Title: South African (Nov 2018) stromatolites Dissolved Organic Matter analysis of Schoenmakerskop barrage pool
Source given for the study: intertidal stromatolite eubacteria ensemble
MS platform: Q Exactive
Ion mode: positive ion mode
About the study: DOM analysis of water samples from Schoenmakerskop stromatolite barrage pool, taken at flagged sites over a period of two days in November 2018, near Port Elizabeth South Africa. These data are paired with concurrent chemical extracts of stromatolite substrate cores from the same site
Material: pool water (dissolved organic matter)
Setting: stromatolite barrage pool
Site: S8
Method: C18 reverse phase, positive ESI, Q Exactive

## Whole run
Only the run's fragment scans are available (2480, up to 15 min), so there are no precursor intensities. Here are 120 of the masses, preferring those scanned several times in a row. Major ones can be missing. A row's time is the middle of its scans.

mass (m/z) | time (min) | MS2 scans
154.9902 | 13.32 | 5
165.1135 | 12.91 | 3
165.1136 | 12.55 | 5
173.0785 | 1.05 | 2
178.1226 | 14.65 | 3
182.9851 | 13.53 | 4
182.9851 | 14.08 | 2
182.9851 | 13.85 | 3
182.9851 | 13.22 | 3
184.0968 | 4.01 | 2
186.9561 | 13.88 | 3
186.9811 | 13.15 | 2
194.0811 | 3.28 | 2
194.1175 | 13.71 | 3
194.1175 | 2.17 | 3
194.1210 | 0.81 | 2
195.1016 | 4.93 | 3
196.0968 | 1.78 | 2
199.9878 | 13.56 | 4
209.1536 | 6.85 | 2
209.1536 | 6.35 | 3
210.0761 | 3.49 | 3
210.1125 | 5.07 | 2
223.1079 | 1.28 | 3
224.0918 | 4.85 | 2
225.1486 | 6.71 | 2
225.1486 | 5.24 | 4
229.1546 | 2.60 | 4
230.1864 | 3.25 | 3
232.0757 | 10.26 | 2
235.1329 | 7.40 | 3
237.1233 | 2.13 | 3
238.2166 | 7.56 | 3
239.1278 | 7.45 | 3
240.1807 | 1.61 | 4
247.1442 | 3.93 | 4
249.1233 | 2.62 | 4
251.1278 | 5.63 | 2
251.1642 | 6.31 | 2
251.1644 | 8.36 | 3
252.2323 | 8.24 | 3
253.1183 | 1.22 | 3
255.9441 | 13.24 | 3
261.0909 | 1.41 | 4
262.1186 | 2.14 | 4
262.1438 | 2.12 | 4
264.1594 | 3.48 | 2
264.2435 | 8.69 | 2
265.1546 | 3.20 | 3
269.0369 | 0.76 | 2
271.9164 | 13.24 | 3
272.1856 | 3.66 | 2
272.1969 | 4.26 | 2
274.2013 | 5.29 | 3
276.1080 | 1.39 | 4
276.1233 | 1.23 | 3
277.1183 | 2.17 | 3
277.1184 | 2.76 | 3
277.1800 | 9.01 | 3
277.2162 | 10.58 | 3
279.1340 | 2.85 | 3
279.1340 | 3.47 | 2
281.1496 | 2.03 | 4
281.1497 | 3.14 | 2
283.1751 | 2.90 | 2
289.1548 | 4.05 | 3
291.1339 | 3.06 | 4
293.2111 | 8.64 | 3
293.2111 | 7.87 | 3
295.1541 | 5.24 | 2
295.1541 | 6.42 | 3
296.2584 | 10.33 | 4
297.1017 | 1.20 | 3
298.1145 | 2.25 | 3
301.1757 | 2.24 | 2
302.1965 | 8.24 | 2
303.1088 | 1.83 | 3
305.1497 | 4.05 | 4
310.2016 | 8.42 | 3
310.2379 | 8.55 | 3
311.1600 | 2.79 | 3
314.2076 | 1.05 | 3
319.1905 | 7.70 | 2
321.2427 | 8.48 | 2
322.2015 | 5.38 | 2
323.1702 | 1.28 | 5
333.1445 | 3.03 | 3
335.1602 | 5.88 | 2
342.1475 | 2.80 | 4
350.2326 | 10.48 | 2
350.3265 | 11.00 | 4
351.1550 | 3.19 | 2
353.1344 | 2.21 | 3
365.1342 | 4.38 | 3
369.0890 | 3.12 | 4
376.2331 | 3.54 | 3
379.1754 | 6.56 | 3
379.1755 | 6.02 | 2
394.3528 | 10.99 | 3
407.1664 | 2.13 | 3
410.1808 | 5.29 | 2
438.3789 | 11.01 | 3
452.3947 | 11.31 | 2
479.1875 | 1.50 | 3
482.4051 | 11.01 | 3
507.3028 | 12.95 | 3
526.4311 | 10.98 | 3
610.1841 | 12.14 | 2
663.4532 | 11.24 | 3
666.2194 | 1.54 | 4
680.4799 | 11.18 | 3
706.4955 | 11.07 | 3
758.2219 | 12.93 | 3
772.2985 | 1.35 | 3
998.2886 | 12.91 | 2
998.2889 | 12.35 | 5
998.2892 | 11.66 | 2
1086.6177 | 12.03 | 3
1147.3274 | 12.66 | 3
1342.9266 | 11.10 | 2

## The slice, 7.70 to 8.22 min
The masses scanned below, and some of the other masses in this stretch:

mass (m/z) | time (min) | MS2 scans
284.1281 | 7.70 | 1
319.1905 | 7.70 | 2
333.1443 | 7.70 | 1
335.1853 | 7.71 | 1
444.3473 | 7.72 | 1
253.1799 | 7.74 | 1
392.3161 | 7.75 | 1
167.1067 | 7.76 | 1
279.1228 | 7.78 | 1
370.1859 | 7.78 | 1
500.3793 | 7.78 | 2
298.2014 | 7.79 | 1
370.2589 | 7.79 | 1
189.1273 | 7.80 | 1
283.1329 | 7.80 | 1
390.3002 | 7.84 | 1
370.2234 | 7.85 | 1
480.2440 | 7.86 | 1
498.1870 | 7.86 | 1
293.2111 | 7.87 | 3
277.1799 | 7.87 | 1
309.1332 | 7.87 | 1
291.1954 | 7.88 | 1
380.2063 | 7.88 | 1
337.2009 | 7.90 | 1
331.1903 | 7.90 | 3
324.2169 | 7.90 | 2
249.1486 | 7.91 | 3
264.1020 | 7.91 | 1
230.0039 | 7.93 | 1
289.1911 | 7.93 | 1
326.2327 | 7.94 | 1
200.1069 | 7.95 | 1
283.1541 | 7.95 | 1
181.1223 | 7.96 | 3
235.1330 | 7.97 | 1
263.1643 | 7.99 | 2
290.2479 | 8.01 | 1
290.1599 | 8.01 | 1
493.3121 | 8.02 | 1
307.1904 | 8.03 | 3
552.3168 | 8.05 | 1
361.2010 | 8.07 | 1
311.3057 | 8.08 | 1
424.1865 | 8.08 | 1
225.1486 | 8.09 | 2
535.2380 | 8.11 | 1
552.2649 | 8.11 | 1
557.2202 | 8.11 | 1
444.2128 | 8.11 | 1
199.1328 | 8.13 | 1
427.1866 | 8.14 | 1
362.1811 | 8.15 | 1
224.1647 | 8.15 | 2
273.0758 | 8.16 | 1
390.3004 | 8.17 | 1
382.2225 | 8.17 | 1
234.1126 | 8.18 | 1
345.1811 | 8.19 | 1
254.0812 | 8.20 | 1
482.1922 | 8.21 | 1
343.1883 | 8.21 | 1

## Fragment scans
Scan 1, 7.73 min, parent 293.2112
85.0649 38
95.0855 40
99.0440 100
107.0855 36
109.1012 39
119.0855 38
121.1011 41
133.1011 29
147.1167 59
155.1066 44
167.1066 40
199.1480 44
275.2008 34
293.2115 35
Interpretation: C18H29O3+; most likely C18H28O3 as [M+H]+. No structure assigned. Estimated probability 0.86.

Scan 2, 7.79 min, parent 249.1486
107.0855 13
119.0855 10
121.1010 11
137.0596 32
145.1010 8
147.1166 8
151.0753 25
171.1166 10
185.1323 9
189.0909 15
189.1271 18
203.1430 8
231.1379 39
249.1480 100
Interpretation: C15H21O3+; most likely C15H20O3 as [M+H]+. No structure assigned. Estimated probability 0.77.

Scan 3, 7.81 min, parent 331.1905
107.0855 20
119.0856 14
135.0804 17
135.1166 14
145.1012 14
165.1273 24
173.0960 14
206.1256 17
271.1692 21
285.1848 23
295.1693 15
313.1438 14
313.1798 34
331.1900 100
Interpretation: The ion is C20H27O4+. Estimated probability 1.00.

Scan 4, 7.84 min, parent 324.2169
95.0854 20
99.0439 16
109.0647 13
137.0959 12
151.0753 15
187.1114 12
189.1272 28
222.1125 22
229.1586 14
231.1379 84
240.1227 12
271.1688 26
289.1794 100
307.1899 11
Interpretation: The ion is C18H30NO4+. Estimated probability 1.00.

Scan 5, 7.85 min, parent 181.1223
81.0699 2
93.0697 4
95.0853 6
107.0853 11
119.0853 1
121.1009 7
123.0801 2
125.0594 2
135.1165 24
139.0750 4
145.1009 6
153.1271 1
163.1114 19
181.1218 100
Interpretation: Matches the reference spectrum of Dihydroactinidiolide. Formula C11H16O2, ion [M+H]+, structure C1(=O)C=C2C(C)(C)CCCC2(C)O1. (Benzofurans)

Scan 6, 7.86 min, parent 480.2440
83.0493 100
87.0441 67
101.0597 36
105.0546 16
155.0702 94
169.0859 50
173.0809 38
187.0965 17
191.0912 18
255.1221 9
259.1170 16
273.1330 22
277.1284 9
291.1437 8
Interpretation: C21H38NO11+; most likely C21H34O11 as [M+NH4]+. No structure assigned. Estimated probability 1.00. Likely class: Carboxylic acids and derivatives.

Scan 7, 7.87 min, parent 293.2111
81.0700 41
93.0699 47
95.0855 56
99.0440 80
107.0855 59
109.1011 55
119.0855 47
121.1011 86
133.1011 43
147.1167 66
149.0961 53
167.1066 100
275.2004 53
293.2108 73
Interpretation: The ion is C18H29O3+. Estimated probability 1.00.

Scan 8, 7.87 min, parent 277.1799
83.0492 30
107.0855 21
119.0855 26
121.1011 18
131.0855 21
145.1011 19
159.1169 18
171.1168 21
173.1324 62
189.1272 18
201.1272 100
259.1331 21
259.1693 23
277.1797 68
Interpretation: The ion is C17H25O3+. Estimated probability 0.99.

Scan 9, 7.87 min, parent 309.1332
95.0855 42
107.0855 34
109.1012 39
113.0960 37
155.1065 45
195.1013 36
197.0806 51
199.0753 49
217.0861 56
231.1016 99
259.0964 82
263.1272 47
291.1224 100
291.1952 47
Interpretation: C16H21O6+; most likely C16H20O6 as [M+H]+. No structure assigned. Estimated probability 0.82.
Chance of each structure for C16H20O6 [M+H]+: COC1=C(OC)C(=O)C(CC=C(C)CCC(=O)O)=C(C)C1=O, p=0.10; COC1=C(OC)C(=O)C(CCC2(C)CCC(=O)O2)=C(C)C1=O, p=0.07; COCC12C(=O)C(OC)=CC(=O)C1CC=C(C)C2CC(=O)O, p=0.05; something else, p=0.78

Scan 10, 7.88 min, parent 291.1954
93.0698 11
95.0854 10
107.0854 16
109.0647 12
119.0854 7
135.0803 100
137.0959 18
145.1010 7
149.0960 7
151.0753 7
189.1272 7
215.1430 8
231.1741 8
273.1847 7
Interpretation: The ion is C18H27O3+. Estimated probability 1.00.

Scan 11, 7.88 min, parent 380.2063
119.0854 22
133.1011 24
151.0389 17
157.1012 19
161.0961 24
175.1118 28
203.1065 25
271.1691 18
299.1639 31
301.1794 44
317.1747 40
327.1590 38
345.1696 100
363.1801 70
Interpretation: C20H30NO6+; most likely C20H26O6 as [M+NH4]+. No structure assigned. Estimated probability 0.94.

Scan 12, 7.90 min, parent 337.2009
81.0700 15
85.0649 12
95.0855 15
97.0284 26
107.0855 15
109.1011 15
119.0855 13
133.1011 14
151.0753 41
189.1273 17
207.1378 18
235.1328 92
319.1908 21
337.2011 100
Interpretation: The ion is C19H29O5+. Estimated probability 1.00.

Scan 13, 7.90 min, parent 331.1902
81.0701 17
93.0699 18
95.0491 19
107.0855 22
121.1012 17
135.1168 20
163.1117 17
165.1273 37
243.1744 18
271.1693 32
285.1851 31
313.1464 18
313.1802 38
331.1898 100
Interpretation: The ion is C20H27O4+. Estimated probability 1.00.

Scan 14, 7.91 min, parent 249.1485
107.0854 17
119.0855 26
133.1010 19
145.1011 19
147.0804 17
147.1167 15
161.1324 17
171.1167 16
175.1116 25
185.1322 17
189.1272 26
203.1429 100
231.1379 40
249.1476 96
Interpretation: The ion is C15H21O3+. Estimated probability 1.00. Likely class: Prenol lipids.

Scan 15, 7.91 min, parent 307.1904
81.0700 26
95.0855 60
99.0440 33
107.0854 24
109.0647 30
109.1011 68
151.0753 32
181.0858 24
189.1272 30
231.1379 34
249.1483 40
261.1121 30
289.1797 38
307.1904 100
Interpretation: The ion is C18H27O4+. Estimated probability 1.00.

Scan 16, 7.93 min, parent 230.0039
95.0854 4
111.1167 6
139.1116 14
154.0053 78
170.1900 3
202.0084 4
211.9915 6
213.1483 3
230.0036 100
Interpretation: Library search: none. Formula candidates: C9H9ClNO2S+, score 0.82.

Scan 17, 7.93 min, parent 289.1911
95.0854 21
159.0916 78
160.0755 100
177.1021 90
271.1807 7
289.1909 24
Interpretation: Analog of Trp-C7:0 (CCCCCCC(=O)NC(Cc1c[nH]c2ccccc12)C(=O)O); mass difference -27.9949, -CO. (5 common, 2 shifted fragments) That gives C17H24N2O2 ([M+H]+).

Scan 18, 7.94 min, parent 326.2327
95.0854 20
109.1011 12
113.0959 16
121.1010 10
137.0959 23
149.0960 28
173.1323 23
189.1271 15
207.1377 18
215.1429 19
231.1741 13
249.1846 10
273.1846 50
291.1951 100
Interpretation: The ion is C18H32NO4+. Estimated probability 1.00.

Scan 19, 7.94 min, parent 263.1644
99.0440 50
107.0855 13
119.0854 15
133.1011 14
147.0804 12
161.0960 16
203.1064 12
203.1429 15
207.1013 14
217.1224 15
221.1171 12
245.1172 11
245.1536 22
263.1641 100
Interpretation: The ion is C16H23O3+. Estimated probability 1.00.

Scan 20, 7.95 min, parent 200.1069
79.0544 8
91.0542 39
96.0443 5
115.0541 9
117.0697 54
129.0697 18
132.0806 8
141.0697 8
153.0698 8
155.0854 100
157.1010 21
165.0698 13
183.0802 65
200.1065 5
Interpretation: The ion is C13H14NO+. Estimated probability 1.00.

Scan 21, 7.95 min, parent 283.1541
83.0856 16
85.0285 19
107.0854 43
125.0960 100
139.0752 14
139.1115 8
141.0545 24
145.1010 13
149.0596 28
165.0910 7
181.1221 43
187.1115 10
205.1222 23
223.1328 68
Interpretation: The ion is C15H23O5+. Estimated probability 1.00.

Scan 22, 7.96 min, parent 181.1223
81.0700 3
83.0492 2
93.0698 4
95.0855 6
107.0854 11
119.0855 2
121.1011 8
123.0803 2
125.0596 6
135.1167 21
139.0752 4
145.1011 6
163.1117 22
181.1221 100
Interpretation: Putatively Dihydroactinidiolide (C11H16O2, [M+H]+): CC1(C)CCCC2(C)OC(=O)C=C12. Class: Benzofurans.

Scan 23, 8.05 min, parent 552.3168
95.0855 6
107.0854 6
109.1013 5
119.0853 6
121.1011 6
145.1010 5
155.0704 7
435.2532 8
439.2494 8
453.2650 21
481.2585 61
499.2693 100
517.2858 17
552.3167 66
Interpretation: C29H46NO9+; most likely C29H42O9 as [M+NH4]+. No structure assigned. Estimated probability 0.98.

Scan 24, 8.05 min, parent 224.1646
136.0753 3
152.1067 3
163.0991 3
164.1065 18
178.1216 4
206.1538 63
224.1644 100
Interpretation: C13H22NO2+; most likely C13H21NO2 as [M+H]+. No structure assigned. Estimated probability 0.93.

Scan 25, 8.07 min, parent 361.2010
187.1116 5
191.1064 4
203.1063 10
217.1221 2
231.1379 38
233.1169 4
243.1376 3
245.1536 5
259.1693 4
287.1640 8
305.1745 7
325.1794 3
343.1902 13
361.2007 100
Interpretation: The ion is C21H29O5+. Estimated probability 0.99.

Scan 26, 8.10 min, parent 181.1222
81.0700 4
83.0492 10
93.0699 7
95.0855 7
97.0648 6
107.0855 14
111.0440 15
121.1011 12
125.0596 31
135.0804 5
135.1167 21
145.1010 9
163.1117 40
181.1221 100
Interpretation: The ion is C11H17O2+. Estimated probability 1.00.

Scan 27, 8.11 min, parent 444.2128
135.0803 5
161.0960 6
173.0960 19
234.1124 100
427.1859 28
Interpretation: The ion is C23H30N3O6+. Estimated probability 1.00. Likely class: Benzene and substituted derivatives.

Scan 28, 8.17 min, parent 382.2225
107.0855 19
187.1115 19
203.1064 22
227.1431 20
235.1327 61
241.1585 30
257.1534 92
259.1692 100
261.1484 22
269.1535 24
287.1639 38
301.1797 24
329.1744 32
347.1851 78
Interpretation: C20H32NO6+; most likely C20H28O6 as [M+NH4]+. No structure assigned. Estimated probability 0.99.

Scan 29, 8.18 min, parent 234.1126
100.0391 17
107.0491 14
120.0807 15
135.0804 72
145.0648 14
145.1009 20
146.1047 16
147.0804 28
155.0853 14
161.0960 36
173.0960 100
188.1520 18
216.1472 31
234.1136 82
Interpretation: The ion is C13H16NO3+. Estimated probability 1.00.

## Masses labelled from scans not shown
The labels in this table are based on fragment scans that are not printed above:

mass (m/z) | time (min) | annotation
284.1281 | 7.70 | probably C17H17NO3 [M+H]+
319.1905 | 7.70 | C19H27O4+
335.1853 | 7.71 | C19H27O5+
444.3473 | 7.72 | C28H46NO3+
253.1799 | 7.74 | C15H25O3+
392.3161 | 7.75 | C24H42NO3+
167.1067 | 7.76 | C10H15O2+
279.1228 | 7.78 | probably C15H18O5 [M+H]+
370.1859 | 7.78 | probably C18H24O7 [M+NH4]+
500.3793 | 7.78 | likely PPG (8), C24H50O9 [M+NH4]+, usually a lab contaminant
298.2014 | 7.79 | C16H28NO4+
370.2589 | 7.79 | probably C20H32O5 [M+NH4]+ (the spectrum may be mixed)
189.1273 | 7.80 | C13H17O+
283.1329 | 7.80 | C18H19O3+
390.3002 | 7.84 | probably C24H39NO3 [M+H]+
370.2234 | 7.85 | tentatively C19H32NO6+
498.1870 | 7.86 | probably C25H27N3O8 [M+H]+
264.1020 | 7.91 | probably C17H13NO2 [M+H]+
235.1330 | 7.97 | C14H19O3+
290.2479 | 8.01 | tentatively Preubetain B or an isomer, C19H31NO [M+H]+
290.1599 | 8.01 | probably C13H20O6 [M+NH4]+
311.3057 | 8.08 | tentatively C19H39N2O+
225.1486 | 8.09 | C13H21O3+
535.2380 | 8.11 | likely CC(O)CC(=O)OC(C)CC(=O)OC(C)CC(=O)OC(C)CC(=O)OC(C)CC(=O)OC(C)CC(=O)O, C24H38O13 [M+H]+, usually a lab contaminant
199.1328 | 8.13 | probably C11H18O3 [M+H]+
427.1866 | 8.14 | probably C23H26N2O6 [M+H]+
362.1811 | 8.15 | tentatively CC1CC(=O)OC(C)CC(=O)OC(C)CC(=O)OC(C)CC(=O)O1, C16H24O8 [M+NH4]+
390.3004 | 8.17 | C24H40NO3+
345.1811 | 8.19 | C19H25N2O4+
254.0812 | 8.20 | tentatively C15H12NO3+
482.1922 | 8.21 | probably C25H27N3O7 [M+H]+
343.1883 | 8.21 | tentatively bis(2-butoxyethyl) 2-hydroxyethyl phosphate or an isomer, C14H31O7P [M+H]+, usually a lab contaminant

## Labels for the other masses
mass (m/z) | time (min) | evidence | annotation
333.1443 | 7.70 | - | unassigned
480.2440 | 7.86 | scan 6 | probably C21H34O11 [M+NH4]+
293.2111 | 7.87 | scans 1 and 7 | probably C18H28O3 [M+H]+
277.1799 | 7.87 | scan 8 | C17H25O3+
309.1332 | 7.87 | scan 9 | probably C16H20O6 [M+H]+
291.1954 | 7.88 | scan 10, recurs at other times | C18H27O3+ (perhaps background, or a peak's tail)
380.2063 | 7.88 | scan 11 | probably C20H26O6 [M+NH4]+
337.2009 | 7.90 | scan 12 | C19H29O5+
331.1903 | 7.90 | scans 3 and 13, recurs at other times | C20H27O4+ (perhaps background, or a peak's tail)
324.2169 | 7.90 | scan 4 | C18H30NO4+
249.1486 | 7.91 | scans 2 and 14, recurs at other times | probably C15H20O3 [M+H]+ (perhaps background, or a peak's tail)
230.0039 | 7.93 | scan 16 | unassigned
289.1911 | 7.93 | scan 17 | probably C17H24N2O2 [M+H]+
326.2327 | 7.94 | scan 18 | C18H32NO4+
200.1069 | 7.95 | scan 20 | C13H14NO+
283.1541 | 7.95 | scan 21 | C15H23O5+
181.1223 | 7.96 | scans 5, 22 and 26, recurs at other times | putatively Dihydroactinidiolide, C11H16O2 [M+H]+ (perhaps background, or a peak's tail)
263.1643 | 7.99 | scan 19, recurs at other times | C16H23O3+ (perhaps background, or a peak's tail)
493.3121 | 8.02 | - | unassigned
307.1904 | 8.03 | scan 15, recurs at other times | C18H27O4+ (perhaps background, or a peak's tail)
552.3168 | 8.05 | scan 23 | probably C29H42O9 [M+NH4]+
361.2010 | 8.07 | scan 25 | C21H29O5+
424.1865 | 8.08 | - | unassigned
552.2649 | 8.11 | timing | probably [M+NH4]+ of the molecule that gives 535.2380 (C24H38O13), usually a lab contaminant
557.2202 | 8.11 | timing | probably [M+Na]+ of the molecule that gives 535.2380 (C24H38O13), usually a lab contaminant
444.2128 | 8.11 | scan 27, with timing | probably [M+NH4]+ of the molecule that gives 427.1866 (C23H26N2O6)
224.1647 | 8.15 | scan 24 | probably C13H21NO2 [M+H]+
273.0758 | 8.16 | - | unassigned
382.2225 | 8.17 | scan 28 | probably C20H28O6 [M+NH4]+
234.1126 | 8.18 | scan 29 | C13H16NO3+

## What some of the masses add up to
- At 8.11 min, 3 masses probably come from one molecule, likely CC(O)CC(=O)OC(C)CC(=O)OC(C)CC(=O)OC(C)CC(=O)OC(C)CC(=O)OC(C)CC(=O)O (C24H38O13), usually a lab contaminant: 535.2380 [M+H]+, 557.2202 [M+Na]+ and 552.2649 [M+NH4]+.
- At 8.14 min, 2 masses probably come from one molecule, C23H26N2O6: 427.1866 [M+H]+ and 444.2128 [M+NH4]+.